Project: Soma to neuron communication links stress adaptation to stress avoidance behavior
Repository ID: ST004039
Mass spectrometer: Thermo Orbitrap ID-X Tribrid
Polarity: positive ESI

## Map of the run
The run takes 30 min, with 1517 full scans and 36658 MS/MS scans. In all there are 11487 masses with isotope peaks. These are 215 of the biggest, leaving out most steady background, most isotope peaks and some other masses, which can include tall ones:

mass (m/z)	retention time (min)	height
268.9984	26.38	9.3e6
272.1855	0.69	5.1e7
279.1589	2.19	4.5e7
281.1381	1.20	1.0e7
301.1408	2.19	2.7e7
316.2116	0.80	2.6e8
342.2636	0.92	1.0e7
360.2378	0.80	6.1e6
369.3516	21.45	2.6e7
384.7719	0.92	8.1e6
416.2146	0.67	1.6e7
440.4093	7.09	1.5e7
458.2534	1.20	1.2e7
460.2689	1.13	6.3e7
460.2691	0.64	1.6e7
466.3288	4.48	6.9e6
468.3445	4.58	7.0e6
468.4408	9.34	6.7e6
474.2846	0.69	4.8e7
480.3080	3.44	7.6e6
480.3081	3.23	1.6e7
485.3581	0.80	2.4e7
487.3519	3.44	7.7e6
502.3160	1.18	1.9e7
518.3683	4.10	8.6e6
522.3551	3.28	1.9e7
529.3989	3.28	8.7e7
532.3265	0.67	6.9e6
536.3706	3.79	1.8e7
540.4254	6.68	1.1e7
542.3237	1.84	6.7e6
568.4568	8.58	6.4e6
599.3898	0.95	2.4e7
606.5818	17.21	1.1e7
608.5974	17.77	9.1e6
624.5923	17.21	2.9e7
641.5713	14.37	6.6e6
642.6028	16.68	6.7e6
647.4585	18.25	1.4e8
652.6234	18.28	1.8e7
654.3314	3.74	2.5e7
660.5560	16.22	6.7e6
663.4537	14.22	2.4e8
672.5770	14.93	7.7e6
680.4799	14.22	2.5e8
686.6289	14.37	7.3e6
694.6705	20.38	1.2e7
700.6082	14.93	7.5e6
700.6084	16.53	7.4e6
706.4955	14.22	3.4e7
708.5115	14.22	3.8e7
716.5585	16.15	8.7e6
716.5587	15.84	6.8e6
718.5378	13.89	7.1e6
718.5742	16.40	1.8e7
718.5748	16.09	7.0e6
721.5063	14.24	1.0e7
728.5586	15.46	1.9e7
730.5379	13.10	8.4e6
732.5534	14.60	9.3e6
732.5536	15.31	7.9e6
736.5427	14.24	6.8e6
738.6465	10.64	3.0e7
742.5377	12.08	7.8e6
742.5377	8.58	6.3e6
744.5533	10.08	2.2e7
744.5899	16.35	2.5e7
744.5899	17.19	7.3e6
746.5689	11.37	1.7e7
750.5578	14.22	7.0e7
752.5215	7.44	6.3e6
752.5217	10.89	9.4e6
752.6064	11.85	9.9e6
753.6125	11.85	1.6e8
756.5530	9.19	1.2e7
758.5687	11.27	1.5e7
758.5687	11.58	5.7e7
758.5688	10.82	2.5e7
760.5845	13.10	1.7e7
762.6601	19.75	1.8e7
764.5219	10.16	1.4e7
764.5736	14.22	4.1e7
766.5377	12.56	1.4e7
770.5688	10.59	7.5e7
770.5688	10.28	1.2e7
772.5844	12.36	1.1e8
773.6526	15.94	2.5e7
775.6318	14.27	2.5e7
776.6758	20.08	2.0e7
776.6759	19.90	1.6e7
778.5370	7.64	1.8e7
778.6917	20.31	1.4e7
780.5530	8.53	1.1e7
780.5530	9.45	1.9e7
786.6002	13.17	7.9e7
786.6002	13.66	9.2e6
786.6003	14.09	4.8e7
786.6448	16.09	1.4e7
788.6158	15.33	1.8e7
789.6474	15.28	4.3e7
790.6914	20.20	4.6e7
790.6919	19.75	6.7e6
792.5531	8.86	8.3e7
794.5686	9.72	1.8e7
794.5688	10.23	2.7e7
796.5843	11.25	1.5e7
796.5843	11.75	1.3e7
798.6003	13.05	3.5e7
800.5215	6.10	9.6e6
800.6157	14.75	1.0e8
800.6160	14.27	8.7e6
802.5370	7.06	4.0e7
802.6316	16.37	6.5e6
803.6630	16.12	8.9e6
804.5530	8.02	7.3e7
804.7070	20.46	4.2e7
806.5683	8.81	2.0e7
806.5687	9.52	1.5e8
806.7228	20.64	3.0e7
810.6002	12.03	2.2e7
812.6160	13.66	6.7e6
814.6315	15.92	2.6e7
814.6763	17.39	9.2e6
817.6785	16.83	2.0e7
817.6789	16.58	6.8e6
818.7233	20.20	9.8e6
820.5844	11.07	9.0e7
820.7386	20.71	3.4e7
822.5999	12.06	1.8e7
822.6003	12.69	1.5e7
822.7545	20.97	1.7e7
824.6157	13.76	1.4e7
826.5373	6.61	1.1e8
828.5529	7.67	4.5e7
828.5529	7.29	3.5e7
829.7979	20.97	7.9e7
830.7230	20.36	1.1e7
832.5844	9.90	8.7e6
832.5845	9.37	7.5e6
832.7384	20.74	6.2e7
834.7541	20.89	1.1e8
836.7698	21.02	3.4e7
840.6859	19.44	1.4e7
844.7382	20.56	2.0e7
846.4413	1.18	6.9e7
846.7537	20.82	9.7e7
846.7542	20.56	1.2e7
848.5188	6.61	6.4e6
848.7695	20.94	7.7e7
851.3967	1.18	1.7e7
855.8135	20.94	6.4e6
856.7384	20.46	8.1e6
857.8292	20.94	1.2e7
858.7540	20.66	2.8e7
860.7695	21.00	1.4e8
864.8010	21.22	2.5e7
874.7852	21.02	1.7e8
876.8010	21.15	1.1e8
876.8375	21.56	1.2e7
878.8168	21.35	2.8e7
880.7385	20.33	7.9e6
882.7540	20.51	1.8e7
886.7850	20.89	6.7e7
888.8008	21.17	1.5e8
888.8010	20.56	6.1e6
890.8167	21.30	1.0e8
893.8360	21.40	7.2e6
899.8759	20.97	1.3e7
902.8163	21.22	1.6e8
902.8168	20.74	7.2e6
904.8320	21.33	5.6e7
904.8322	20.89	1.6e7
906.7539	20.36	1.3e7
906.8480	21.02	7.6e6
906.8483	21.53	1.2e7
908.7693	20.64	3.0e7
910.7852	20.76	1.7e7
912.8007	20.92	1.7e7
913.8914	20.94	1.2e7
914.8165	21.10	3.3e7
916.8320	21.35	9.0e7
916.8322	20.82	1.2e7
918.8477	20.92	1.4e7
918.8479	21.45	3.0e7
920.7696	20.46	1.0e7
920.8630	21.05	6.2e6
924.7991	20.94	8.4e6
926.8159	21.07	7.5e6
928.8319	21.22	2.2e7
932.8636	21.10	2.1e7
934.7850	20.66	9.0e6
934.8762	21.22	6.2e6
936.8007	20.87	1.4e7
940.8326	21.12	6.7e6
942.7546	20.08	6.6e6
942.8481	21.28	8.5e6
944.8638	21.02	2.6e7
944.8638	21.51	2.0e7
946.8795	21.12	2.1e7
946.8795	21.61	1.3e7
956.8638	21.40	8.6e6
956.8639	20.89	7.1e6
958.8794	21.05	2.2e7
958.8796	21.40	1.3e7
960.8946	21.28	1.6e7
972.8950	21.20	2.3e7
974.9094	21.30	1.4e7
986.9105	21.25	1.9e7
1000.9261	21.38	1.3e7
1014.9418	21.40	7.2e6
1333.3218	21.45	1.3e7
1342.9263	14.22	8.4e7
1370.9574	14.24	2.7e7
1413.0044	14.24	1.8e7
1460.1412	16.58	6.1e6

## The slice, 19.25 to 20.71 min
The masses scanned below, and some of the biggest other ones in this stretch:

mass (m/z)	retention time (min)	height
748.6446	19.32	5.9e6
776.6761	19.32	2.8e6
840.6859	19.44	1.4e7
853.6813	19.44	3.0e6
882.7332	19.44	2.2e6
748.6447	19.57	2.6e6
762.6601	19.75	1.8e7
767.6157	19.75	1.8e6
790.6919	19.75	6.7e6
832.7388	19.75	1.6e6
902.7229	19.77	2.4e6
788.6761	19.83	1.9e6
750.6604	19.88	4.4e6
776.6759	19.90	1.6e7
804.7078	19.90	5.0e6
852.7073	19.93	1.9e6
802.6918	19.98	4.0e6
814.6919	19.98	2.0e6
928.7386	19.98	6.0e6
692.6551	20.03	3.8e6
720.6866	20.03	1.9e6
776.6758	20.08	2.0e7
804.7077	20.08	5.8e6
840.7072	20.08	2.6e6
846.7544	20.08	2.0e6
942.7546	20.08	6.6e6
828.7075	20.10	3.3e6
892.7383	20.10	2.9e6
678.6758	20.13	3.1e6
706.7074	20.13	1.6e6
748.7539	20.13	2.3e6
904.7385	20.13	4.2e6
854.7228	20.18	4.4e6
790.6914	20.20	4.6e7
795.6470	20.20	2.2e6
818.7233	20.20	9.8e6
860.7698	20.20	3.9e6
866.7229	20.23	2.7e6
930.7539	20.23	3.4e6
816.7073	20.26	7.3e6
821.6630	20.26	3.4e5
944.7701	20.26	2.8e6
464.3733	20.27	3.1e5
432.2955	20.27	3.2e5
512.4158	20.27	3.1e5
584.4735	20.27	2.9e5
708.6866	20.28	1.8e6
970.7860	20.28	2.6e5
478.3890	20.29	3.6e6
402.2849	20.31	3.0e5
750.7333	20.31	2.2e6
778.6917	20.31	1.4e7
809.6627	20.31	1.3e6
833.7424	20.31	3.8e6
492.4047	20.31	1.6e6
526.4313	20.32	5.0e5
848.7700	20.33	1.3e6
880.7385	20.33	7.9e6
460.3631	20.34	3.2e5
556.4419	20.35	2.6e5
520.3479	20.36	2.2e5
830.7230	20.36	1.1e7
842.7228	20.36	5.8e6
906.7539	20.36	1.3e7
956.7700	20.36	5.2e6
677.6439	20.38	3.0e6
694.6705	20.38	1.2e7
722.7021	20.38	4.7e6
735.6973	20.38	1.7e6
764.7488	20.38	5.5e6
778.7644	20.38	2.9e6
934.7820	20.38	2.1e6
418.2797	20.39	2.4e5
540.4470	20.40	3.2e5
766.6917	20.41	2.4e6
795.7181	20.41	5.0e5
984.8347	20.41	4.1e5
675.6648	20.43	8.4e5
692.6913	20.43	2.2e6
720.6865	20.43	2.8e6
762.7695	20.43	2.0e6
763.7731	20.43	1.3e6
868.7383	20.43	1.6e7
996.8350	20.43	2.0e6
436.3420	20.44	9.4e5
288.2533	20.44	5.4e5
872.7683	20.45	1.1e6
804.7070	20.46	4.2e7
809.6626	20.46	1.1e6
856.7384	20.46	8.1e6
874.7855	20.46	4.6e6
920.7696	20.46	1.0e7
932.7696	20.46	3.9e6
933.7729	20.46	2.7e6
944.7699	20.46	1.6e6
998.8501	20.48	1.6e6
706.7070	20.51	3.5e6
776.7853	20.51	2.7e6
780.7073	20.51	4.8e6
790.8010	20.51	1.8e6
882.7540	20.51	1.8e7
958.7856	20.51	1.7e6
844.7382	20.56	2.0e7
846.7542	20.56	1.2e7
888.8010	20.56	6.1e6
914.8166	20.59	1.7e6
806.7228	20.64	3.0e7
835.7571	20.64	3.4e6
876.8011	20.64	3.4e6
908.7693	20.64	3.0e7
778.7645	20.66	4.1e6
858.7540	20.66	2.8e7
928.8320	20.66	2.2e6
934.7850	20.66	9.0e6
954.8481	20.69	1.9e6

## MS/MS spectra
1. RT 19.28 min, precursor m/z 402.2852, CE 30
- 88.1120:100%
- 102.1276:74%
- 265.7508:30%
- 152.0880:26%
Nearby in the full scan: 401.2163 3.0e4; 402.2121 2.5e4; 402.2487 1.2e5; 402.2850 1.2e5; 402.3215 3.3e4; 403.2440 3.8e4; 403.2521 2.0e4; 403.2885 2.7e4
Tentative composition C21H40NO6+. This scan alone may not settle the call. Estimated probability 0.88. The spectrum may be mixed.
Annotated peaks: 88.1120 C5H14N+; 102.1276 C6H16N+

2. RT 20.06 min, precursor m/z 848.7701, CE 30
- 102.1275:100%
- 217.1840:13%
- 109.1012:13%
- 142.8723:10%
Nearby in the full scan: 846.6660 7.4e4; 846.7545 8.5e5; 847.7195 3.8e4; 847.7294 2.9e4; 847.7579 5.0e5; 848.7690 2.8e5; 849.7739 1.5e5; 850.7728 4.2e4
Tentative composition C53H102NO6+. Estimated probability 0.89.
Annotated peaks: 109.1012 C8H13+

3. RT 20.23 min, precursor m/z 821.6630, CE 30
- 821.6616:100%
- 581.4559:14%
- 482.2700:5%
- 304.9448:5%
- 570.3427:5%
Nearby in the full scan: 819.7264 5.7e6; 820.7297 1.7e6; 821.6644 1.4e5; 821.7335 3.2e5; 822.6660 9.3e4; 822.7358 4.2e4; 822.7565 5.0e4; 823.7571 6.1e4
The ion is C51H90NaO6+. Another ion of the same compound would help confirm this. The spectrum may be mixed.

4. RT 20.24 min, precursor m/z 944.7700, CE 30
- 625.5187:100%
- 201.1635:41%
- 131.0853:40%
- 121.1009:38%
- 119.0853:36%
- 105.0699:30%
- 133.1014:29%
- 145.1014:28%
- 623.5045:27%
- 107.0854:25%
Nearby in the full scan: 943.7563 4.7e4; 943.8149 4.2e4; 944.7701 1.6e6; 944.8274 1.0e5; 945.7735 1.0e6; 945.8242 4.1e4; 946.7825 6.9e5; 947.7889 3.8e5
The ion is C61H102NO6+. Estimated probability 1.00. Likely class: Glycerolipids.
Annotated peaks: 105.0699 C8H9+; 107.0854 C8H11+; 119.0853 C9H11+; 121.1009 C9H13+; 131.0853 C10H11+; 133.1014 C10H13+; 145.1014 C11H13+; 201.1635 C15H21+; 623.5045 C44H65NO+•; 625.5187 C41H69O4+

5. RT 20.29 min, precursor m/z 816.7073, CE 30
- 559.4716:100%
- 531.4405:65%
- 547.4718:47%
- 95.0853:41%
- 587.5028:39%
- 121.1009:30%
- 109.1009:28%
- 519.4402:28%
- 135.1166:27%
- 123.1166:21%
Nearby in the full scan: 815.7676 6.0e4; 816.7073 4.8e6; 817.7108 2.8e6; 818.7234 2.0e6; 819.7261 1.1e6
Level 3: TG 48:4 | C51H90O6 | [M+NH4]+.
Annotated peaks: 95.0853 C7H11+; 109.1009 C8H13+; 121.1009 C9H13+; 123.1166 C9H15+; 135.1166 C10H15+; 519.4402 C33H59O4+; 531.4405 C34H59O4+; 547.4718 C35H63O4+; 559.4716 C36H63O4+; 587.5028 C38H67O4+

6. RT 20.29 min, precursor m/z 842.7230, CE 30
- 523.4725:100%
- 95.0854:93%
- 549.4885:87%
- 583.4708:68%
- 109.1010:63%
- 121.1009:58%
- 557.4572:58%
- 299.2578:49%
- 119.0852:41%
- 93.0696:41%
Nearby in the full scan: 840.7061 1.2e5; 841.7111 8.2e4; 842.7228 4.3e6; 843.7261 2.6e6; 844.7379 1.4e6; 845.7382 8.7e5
The ion is C53H96NO6+. Estimated probability 0.99. Likely class: Glycerolipids.
Annotated peaks: 93.0696 C7H9+; 95.0854 C7H11+; 109.1010 C8H13+; 119.0852 C9H11+; 121.1009 C9H13+; 299.2578 C18H35O3+; 523.4725 C33H63O4+; 549.4885 C38H63NO+•; 557.4572 C36H61O4+; 583.4708 C38H63O4+

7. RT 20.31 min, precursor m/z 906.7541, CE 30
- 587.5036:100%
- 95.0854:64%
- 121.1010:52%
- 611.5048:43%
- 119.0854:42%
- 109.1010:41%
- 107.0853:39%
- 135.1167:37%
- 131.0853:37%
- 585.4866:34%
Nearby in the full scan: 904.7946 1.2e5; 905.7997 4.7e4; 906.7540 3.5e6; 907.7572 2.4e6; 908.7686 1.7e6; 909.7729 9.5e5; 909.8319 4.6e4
The ion is C58H100NO6+. Estimated probability 0.99. Likely class: Glycerolipids.
Annotated peaks: 95.0854 C7H11+; 107.0853 C8H11+; 109.1010 C8H13+; 119.0854 C9H11+; 121.1010 C9H13+; 131.0853 C10H11+; 135.1167 C10H15+; 585.4866 C38H65O4+; 587.5036 C38H67O4+

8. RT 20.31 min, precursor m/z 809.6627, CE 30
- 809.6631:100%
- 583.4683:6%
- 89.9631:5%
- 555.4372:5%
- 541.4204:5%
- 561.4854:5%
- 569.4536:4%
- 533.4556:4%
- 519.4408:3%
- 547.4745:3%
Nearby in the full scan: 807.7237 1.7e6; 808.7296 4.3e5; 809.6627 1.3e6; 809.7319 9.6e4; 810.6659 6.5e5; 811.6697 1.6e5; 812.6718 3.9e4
Likely formula C50H90O6 ([M+Na]+, ion C50H90NaO6+). Estimated probability 0.99. Likely class: Glycerolipids.
Annotated peaks: 519.4408 C33H59O4+; 533.4556 C34H61O4+; 541.4204 C33H58NaO4+; 555.4372 C34H60NaO4+; 569.4536 C35H62NaO4+; 583.4683 C36H64NaO4+; 809.6631 C50H90NaO6+ (precursor)

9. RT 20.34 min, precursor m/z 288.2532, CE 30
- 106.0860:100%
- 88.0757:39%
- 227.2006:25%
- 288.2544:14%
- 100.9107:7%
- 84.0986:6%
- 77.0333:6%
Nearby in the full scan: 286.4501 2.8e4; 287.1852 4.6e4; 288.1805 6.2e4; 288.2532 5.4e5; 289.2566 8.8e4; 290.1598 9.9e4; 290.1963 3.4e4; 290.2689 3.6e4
[M+H]+ of C16H33NO3: Lauryl diethanolamide, CCCCCCCCCCCC(=O)N(CCO)CCO, or an isomer much like it. Estimated probability 0.98. Likely class: Fatty Acyls.
Annotated peaks: 88.0757 C4H10NO+; 106.0860 C4H12NO2+; 227.2006 C14H27O2+; 288.2544 C16H34NO3+ (precursor)
Possible structures for C16H33NO3 [M+H]+ (probability): Lauryl diethanolamide, CCCCCCCCCCCC(=O)N(CCO)CCO 0.16; none of these 0.84

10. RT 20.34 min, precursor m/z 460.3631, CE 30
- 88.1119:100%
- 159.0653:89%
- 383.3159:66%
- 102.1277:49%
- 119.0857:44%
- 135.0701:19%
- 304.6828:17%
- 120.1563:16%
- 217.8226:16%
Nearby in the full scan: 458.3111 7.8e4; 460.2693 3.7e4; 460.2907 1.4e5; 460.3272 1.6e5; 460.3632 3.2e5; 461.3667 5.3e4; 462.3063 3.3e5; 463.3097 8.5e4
The ion is C25H50NO6+. Estimated probability 0.96.
Annotated peaks: 119.0857 C9H11+; 159.0653 C7H11O4+; 383.3159 C23H43O4+

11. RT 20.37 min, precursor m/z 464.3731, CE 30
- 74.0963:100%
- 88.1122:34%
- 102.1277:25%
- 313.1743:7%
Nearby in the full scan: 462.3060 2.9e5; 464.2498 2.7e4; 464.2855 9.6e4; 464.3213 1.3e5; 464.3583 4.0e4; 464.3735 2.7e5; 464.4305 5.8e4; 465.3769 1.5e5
The ion is C28H50NO4+. Estimated probability 0.98.
Annotated peaks: 74.0963 C4H12N+; 88.1122 C5H14N+; 102.1277 C6H16N+

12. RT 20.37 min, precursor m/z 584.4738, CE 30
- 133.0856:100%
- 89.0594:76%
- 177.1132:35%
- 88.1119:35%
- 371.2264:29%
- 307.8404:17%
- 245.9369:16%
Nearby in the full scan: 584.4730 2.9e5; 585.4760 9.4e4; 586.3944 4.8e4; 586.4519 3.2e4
The ion is C30H66NO9+. Estimated probability 0.97. Likely class: Organooxygen compounds.
Annotated peaks: 89.0594 C4H9O2+; 133.0856 C6H13O3+; 371.2264 C16H35O9+

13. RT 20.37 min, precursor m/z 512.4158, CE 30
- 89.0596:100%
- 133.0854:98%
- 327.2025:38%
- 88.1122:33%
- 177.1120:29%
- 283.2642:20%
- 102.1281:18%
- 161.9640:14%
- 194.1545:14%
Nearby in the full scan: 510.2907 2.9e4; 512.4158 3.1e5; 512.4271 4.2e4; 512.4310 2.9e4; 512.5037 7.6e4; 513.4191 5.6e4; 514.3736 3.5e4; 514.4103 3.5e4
The ion is C26H58NO8+. Estimated probability 0.99. Likely class: Organooxygen compounds.
Annotated peaks: 89.0596 C4H9O2+; 133.0854 C6H13O3+; 177.1120 C8H17O4+; 194.1545 C12H20NO+

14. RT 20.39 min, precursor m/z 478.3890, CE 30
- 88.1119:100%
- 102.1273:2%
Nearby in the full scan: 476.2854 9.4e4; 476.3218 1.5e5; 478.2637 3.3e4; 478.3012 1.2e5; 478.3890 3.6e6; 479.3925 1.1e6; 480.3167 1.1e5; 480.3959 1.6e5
The ion is C29H52NO4+. Estimated probability 0.97.
Annotated peaks: 88.1119 C5H14N+

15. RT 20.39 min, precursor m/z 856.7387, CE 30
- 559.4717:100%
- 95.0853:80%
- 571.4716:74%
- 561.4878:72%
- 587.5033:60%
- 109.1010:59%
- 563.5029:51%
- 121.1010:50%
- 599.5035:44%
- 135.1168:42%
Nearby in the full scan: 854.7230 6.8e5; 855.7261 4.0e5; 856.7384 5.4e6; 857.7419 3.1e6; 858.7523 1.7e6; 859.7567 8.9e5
Lipid: TG 51:5 (C54H94O6, [M+NH4]+). Sum composition; the individual chains are not resolved.
Annotated peaks: 95.0853 C7H11+; 109.1010 C8H13+; 121.1010 C9H13+; 135.1168 C10H15+; 559.4717 C36H63O4+; 561.4878 C36H65O4+; 563.5029 C36H67O4+; 571.4716 C37H63O4+; 587.5033 C38H67O4+; 599.5035 C39H67O4+

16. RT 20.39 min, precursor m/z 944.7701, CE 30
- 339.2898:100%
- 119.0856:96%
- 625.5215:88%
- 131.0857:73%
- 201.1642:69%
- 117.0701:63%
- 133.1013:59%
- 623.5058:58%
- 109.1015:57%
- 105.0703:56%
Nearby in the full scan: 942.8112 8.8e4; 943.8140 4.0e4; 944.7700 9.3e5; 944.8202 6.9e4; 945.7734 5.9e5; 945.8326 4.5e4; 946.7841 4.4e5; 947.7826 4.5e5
The ion is C61H102NO6+. Estimated probability 1.00. Likely class: Glycerolipids.
Annotated peaks: 105.0703 C8H9+; 109.1015 C8H13+; 117.0701 C9H9+; 119.0856 C9H11+; 131.0857 C10H11+; 133.1013 C10H13+; 201.1642 C15H21+; 339.2898 C21H39O3+; 623.5058 C44H65NO+•; 625.5215 C44H67NO+•

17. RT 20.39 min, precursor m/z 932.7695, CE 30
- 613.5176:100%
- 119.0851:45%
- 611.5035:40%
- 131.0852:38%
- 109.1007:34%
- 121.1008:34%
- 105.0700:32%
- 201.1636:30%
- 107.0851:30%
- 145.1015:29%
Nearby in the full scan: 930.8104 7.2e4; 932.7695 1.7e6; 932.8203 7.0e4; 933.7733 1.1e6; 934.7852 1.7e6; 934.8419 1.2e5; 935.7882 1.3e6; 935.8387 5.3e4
Level 3: TG 57:9 | C60H98O6 | [M+NH4]+.
Annotated peaks: 105.0700 C8H9+; 107.0851 C8H11+; 109.1007 C8H13+; 119.0851 C9H11+; 121.1008 C9H13+; 131.0852 C10H11+; 145.1015 C11H13+; 201.1636 C15H21+; 611.5035 C40H67O4+; 613.5176 C40H69O4+

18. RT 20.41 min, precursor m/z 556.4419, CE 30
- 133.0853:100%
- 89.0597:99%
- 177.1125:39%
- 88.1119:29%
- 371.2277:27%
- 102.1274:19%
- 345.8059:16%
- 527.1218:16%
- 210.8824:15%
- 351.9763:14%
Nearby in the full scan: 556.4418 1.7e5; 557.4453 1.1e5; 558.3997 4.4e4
The ion is C28H62NO9+. Estimated probability 1.00. Likely class: Organooxygen compounds.
Annotated peaks: 89.0597 C4H9O2+; 133.0853 C6H13O3+; 177.1125 C8H17O4+; 371.2277 C16H35O9+

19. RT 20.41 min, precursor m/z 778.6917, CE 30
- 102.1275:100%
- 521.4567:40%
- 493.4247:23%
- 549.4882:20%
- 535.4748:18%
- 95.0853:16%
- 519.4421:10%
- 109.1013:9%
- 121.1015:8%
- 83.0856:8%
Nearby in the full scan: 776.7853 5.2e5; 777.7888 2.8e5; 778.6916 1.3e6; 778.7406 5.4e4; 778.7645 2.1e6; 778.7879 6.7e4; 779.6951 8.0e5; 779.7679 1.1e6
The ion is C48H92NO6+. Estimated probability 1.00. Likely class: Glycerolipids.
Annotated peaks: 83.0856 C6H11+; 95.0853 C7H11+; 109.1013 C8H13+; 121.1015 C9H13+; 493.4247 C31H57O4+; 521.4567 C33H61O4+; 549.4882 C35H65O4+

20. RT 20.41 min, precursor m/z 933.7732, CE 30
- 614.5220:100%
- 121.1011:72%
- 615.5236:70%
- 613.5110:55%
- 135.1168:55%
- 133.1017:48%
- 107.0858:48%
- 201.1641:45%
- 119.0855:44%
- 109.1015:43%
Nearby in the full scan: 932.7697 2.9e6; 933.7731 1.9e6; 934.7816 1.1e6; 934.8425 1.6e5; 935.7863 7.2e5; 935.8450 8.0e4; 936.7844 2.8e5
Tentative composition C60H102NO6+. What was isolated is the M+1 isotope of that ion. Estimated probability 0.72.

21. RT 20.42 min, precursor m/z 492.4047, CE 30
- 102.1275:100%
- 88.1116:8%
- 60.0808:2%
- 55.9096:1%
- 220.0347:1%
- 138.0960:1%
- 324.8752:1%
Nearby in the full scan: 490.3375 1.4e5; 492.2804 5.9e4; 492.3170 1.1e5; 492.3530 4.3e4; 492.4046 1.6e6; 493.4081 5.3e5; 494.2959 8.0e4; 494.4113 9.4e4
Tentative composition C30H54NO4+. Estimated probability 0.65.
Annotated peaks: 88.1116 C5H14N+; 102.1275 C6H16N+

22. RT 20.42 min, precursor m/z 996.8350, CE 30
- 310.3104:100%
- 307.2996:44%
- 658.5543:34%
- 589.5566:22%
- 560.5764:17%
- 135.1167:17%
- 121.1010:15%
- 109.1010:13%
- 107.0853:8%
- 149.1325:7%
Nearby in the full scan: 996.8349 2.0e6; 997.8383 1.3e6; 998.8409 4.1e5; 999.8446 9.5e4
[M+H]+ of C59H114NO8P; a weak lead is CCCCCCC=CCCCCCCCC(=O)OC(COCCCCCCCCCCC=CCCCCCCCC)COP(=O)(O)OCCNC(=O)CCCCCCCCCCCCCCCCC or something close to it. Estimated probability 0.51. Likely class: Glycerophospholipids.
Annotated peaks: 107.0853 C8H11+; 109.1010 C8H13+; 121.1010 C9H13+; 135.1167 C10H15+; 149.1325 C11H17+; 307.2996 C21H39O+; 310.3104 C20H40NO+; 560.5764 C38H74NO+

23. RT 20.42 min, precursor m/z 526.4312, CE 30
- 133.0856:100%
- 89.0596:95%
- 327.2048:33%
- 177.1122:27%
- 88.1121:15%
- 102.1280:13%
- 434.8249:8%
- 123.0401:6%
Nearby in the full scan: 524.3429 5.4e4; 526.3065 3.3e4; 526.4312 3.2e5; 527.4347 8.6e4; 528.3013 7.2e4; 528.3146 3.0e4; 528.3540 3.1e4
Likely formula C27H56O8 ([M+NH4]+, ion C27H60NO8+). Estimated probability 0.97. Likely class: Organooxygen compounds.
Possible structures for C27H56O8 [M+NH4]+ (probability): CCCCCCCCCCCCCOCCOCCOCCOCCOCCOCCOCCO 0.19; CCCCCCCCCCCC(C)OCCOCCOCCOCCOCCOCCOCCO (in silico) 0.10; none of these 0.71

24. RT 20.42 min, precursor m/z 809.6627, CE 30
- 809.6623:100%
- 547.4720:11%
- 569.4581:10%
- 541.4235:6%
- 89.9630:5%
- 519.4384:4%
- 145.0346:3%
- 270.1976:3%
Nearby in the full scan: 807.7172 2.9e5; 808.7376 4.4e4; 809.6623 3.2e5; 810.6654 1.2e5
Likely formula C50H90O6 ([M+Na]+, ion C50H90NaO6+). Estimated probability 0.94. Likely class: Glycerolipids.
Annotated peaks: 270.1976 C19H26O+•; 541.4235 C35H57O4+; 547.4720 C35H63O4+; 809.6623 C50H90NaO6+ (precursor)

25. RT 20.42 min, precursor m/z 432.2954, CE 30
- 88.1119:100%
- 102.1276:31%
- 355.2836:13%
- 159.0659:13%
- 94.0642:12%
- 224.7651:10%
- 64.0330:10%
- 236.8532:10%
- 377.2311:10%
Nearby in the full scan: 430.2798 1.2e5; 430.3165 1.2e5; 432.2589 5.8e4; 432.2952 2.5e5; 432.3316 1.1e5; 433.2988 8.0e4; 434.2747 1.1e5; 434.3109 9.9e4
Tentative composition C22H42NO7+. Estimated probability 0.72.
Annotated peaks: 88.1119 C5H14N+; 94.0642 C6H8N+; 102.1276 C6H16N+; 159.0659 C7H11O4+; 355.2836 C21H39O4+
Possible structures for C22H38O7 [M+NH4]+ (probability): Ascorbyl palmitate, CCCCCCCCCCCCCCCC(=O)OCC(O)C1OC(=O)C(O)=C1O 0.14; none of these 0.86

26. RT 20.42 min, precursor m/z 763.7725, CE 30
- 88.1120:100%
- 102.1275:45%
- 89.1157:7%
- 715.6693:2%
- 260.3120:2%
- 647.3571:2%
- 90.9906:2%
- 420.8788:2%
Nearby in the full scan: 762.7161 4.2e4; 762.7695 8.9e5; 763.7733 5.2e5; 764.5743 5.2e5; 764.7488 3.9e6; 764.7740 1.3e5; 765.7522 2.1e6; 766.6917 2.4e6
Tentative composition C50H100NO3+. What was isolated is the M+1 isotope of that ion. Estimated probability 0.83.

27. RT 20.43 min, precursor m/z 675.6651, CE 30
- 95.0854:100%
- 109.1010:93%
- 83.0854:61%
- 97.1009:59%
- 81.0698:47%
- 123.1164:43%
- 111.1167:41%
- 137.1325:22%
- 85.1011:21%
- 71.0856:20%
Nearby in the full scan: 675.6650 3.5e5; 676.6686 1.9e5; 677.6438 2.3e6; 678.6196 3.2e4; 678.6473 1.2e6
Tentative composition C45H87O3+. Another ion of the same compound would help confirm this. Estimated probability 0.63.
Annotated peaks: 71.0856 C5H11+; 81.0698 C6H9+; 83.0854 C6H11+; 85.1011 C6H13+; 95.0854 C7H11+; 97.1009 C7H13+; 109.1010 C8H13+; 111.1167 C8H15+; 123.1164 C9H15+; 137.1325 C10H17+

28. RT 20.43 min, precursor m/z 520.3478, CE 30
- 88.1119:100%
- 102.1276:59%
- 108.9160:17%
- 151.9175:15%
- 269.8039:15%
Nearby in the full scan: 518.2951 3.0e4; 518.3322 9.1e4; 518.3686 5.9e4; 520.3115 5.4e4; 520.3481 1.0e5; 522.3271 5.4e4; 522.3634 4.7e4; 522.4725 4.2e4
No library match. Tentative formulas, best first: C26H50NO9+ 0.22. Small ions: 102.1276 C6H16N+, 88.1119 C5H14N+.

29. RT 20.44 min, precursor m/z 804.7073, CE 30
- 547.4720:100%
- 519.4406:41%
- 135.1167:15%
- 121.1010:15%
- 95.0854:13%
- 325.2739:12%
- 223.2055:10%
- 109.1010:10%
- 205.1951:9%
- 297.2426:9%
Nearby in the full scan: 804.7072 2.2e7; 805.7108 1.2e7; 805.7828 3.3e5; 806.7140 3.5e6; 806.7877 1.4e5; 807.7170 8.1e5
Comes out with scan 24, and together they fit one molecule, C50H90O6, as [M+Na]+ there and [M+NH4]+ here. Lipid: TG 47:3 (C50H90O6, [M+NH4]+).
Annotated peaks: 95.0854 C7H11+; 109.1010 C8H13+; 121.1010 C9H13+; 135.1167 C10H15+; 205.1951 C15H25+; 223.2055 C15H27O+; 297.2426 C18H33O3+; 325.2739 C20H37O3+; 519.4406 C33H59O4+; 547.4720 C35H63O4+

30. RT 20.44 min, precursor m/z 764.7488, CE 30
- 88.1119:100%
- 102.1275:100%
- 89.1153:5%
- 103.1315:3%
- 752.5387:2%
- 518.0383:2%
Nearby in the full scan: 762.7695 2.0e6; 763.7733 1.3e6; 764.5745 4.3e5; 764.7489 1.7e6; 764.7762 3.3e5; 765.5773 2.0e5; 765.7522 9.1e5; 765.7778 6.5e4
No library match. No formula scored well. Small ions: 102.1275 C6H16N+, 88.1119 C5H14N+.

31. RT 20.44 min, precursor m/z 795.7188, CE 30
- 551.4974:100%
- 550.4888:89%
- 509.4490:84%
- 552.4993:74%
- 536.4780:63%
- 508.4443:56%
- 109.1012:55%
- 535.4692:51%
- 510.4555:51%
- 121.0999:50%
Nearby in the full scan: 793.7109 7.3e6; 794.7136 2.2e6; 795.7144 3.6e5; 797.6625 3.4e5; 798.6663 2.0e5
The ion is C48H95N2O6+. Another ion of the same compound would help confirm this.

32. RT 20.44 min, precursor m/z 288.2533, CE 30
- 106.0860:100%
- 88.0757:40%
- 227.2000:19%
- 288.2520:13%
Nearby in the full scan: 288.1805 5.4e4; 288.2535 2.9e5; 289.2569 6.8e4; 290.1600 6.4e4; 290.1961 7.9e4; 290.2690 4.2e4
[M+H]+ of C16H33NO3: Lauryl diethanolamide, CCCCCCCCCCCC(=O)N(CCO)CCO, or an isomer much like it. Estimated probability 0.99. Likely class: Fatty Acyls.
Annotated peaks: 88.0757 C4H10NO+; 106.0860 C4H12NO2+; 227.2000 C14H27O2+; 288.2520 C16H34NO3+ (precursor)
Possible structures for C16H33NO3 [M+H]+ (probability): Lauryl diethanolamide, CCCCCCCCCCCC(=O)N(CCO)CCO 0.16; none of these 0.84

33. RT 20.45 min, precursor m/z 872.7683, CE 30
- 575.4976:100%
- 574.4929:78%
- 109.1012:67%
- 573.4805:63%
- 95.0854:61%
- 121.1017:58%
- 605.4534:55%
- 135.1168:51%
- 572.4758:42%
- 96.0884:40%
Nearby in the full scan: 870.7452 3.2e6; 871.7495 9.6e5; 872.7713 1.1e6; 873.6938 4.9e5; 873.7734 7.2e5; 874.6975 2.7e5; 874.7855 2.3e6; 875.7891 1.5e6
The ion is C55H102NO6+. This scan alone may not settle the call.

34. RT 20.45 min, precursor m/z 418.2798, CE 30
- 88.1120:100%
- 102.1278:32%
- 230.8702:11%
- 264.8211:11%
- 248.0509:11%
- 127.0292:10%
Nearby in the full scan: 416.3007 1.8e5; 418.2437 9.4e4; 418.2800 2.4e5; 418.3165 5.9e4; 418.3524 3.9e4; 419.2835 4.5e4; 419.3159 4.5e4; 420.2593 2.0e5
Tentative composition C21H40NO7+. Another ion of the same compound would help confirm this. Estimated probability 0.65.
Annotated peaks: 88.1120 C5H14N+; 102.1278 C6H16N+

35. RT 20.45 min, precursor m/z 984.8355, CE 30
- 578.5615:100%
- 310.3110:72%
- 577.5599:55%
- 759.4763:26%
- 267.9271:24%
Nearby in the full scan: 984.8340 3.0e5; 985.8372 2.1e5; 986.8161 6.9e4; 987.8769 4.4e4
Tentative composition C65H110NO5+. Another ion of the same compound would help confirm this.

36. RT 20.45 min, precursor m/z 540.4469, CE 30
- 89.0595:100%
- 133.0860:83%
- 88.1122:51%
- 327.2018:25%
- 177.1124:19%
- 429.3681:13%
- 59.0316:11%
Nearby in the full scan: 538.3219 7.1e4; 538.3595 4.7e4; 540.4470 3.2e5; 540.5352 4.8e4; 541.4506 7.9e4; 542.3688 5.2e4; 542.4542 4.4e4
The ion is C28H62NO8+. Estimated probability 0.98. Likely class: Organooxygen compounds.

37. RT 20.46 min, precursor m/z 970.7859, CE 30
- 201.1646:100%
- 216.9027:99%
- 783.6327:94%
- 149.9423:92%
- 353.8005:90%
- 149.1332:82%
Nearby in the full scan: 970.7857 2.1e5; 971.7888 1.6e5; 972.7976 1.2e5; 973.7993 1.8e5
Tentative composition C63H104NO6+. Some main peaks are unassigned, so the spectrum may be mixed.

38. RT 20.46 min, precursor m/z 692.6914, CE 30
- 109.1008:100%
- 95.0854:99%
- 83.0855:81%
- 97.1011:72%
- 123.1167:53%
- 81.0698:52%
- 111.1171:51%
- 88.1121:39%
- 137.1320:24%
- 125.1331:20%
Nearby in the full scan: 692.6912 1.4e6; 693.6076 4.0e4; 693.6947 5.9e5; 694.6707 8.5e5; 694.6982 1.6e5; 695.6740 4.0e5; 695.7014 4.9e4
Tentative composition C45H90NO3+. Estimated probability 0.71.
Annotated peaks: 81.0698 C6H9+; 83.0855 C6H11+; 95.0854 C7H11+; 97.1011 C7H13+; 109.1008 C8H13+; 111.1171 C8H15+; 123.1167 C9H15+; 125.1331 C9H17+; 137.1320 C10H17+

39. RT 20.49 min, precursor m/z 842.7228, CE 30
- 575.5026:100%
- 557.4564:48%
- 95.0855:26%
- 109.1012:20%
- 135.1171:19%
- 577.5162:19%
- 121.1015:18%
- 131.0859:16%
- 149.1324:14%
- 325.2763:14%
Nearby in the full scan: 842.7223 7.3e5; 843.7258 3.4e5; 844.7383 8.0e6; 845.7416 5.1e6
triacylglycerol; TG 50:5; C53H92O6; [M+NH4]+.
Annotated peaks: 95.0855 C7H11+; 109.1012 C8H13+; 121.1015 C9H13+; 131.0859 C10H11+; 135.1171 C10H15+; 149.1324 C11H17+; 325.2763 C23H35N+•; 557.4564 C36H61O4+; 575.5026 C37H67O4+

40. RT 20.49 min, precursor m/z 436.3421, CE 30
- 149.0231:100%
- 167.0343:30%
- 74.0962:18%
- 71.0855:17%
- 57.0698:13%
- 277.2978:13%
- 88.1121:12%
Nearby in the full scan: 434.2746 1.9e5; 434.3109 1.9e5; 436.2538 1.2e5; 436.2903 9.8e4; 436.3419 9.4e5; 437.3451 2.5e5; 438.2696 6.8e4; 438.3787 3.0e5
Likely formula C26H42O4 ([M+NH4]+, ion C26H46NO4+). Estimated probability 0.95. Likely class: Benzene and substituted derivatives.
Annotated peaks: 57.0698 C4H9+; 71.0855 C5H11+; 149.0231 C8H5O3+; 167.0343 C8H7O4+

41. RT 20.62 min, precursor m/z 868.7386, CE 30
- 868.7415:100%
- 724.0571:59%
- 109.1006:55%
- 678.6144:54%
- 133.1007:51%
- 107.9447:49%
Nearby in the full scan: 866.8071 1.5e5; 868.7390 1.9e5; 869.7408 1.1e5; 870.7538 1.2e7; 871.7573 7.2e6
Tentative composition C55H98NO6+. Estimated probability 0.72. Likely class: Glycerolipids.
Annotated peaks: 109.1006 C8H13+; 133.1007 C10H13+; 868.7415 C55H98NO6+ (precursor)

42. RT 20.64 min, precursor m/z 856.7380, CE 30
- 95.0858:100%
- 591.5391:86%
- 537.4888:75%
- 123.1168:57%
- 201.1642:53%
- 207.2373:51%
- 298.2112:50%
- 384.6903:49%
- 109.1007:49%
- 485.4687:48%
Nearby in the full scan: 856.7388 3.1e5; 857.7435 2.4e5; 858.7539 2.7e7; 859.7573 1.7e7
Tentative composition C54H98NO6+. Estimated probability 0.75.
Annotated peaks: 95.0858 C7H11+; 109.1007 C8H13+; 123.1168 C9H15+; 201.1642 C15H21+; 537.4888 C37H63NO+•

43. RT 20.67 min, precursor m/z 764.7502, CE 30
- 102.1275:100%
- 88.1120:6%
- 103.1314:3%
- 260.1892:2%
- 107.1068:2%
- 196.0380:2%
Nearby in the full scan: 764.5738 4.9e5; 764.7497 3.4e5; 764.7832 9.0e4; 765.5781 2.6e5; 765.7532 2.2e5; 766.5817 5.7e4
Tentative composition C49H98NO4+. This scan alone may not settle the call. Estimated probability 0.68. The spectrum may be mixed.

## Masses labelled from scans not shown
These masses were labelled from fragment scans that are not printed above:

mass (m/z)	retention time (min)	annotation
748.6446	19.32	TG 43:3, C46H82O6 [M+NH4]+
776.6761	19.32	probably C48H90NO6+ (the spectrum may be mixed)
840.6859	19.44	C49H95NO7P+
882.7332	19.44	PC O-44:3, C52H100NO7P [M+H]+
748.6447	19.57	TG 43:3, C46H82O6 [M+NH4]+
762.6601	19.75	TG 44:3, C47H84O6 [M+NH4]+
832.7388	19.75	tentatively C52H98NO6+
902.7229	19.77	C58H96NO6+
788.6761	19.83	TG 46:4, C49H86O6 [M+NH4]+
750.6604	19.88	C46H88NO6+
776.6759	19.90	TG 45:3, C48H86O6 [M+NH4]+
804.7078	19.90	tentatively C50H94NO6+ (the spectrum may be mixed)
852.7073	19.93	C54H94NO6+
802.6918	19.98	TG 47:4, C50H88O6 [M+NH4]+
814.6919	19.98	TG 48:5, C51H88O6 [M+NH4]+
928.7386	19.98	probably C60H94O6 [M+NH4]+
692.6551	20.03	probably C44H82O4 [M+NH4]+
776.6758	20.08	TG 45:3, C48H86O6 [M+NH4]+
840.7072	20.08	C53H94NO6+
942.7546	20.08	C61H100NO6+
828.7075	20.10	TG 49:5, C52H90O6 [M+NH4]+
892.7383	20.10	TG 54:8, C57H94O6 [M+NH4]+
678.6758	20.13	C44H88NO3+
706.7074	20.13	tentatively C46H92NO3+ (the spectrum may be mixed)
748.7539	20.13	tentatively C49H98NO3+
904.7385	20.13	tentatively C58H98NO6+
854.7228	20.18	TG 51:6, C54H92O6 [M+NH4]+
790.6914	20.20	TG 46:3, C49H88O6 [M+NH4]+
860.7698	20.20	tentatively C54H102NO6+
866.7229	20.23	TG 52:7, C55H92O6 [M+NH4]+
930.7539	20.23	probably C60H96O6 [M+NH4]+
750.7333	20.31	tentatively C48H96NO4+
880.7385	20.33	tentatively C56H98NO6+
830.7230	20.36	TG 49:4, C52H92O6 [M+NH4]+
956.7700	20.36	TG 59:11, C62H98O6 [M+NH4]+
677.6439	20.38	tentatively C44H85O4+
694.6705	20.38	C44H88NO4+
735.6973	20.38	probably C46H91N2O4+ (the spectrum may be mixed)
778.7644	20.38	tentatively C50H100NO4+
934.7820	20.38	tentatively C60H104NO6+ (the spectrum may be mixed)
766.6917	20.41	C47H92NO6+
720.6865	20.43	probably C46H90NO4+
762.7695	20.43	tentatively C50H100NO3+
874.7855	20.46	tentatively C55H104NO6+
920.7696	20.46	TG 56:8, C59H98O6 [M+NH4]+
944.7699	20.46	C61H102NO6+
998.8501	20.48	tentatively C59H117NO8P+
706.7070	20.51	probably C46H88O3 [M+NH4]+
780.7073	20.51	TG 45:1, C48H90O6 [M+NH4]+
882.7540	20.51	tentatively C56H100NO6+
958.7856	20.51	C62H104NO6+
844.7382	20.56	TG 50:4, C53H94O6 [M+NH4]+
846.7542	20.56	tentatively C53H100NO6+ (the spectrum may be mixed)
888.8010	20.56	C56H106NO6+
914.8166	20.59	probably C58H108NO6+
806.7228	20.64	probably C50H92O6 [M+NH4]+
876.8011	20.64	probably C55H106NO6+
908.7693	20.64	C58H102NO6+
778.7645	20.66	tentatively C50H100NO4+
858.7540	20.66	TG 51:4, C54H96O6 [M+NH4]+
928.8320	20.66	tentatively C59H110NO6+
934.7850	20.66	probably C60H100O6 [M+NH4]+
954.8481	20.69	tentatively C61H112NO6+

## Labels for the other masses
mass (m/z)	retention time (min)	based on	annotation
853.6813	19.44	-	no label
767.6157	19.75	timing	probably [M+Na]+ of the molecule that gives 762.6601 (TG 44:3)
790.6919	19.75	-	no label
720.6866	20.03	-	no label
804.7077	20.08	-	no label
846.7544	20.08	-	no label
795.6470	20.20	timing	probably [M+Na]+ of the molecule that gives 790.6914 (TG 46:3)
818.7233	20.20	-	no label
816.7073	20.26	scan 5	TG 48:4, C51H90O6 [M+NH4]+
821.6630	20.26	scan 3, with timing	probably [M+Na]+ of the molecule that gives 816.7073 (TG 48:4)
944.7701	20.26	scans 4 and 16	C61H102NO6+
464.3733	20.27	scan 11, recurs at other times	C28H50NO4+ (perhaps background, or a peak's tail)
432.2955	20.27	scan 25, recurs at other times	tentatively C22H42NO7+ (perhaps background, or a peak's tail)
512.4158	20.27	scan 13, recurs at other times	C26H58NO8+ (perhaps background, or a peak's tail)
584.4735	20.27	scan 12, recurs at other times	C30H66NO9+ (perhaps background, or a peak's tail)
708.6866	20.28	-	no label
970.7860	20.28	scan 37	tentatively C63H104NO6+ (the spectrum may be mixed)
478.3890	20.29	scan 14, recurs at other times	C29H52NO4+ (perhaps background, or a peak's tail)
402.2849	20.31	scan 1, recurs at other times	tentatively C21H40NO6+ (the spectrum may be mixed) (perhaps background, or a peak's tail)
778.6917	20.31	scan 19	C48H92NO6+
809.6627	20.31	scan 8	probably C50H90O6 [M+Na]+
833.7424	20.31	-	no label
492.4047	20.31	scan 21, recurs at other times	tentatively C30H54NO4+ (perhaps background, or a peak's tail)
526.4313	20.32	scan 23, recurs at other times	probably C27H56O8 [M+NH4]+ (perhaps background, or a peak's tail)
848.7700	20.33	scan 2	tentatively C53H102NO6+
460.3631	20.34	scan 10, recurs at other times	C25H50NO6+ (perhaps background, or a peak's tail)
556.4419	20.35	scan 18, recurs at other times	C28H62NO9+ (perhaps background, or a peak's tail)
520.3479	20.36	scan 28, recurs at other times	no label (perhaps background, or a peak's tail)
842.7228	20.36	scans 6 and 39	TG 50:5, C53H92O6 [M+NH4]+
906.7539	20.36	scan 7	C58H100NO6+
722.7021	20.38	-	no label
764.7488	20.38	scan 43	tentatively C49H98NO4+ (the spectrum may be mixed)
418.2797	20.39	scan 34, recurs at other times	tentatively C21H40NO7+ (perhaps background, or a peak's tail)
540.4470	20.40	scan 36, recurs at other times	C28H62NO8+ (perhaps background, or a peak's tail)
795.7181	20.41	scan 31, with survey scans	probably an isotope peak of 792.7073, and not the ion that its scan alone suggests
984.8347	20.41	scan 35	tentatively C65H110NO5+
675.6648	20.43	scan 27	tentatively C45H87O3+
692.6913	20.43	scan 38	tentatively C45H90NO3+
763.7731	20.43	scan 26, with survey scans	probably an isotope peak of 762.7695
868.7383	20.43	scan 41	tentatively C55H98NO6+
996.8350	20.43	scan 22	tentatively CCCCCCC=CCCCCCCCC(=O)OC(COCCCCCCCCCCC=CCCCCCCCC)COP(=O)(O)OCCNC(=O)CCCCCCCCCCCCCCCCC or an isomer, C59H114NO8P [M+H]+
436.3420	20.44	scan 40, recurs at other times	probably C26H42O4 [M+NH4]+ (perhaps background, or a peak's tail)
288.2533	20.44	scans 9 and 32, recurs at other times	Lauryl diethanolamide or an isomer, C16H33NO3 [M+H]+, usually a lab contaminant (perhaps background, or a peak's tail)
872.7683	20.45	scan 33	probably C55H102NO6+
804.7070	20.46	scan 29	TG 47:3, C50H90O6 [M+NH4]+
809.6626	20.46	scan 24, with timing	probably [M+Na]+ of the molecule that gives 804.7070 (TG 47:3)
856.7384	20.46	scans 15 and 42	TG 51:5, C54H94O6 [M+NH4]+
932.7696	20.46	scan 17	TG 57:9, C60H98O6 [M+NH4]+
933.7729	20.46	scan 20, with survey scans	probably an isotope peak of 932.7696
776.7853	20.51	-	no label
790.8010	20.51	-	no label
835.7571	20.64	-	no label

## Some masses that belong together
- At 19.75 min, 2 masses probably come from one molecule, TG 44:3 (C47H84O6): 762.6601 [M+NH4]+ and 767.6157 [M+Na]+.
- At 20.20 min, 2 masses probably come from one molecule, TG 46:3 (C49H88O6): 790.6914 [M+NH4]+ and 795.6470 [M+Na]+.
- At 20.26 min, 2 masses probably come from one molecule, TG 48:4 (C51H90O6): 816.7073 [M+NH4]+ and 821.6630 [M+Na]+.
- At 20.46 min, 2 masses probably come from one molecule, TG 47:3 (C50H90O6): 804.7070 [M+NH4]+ and 809.6626 [M+Na]+.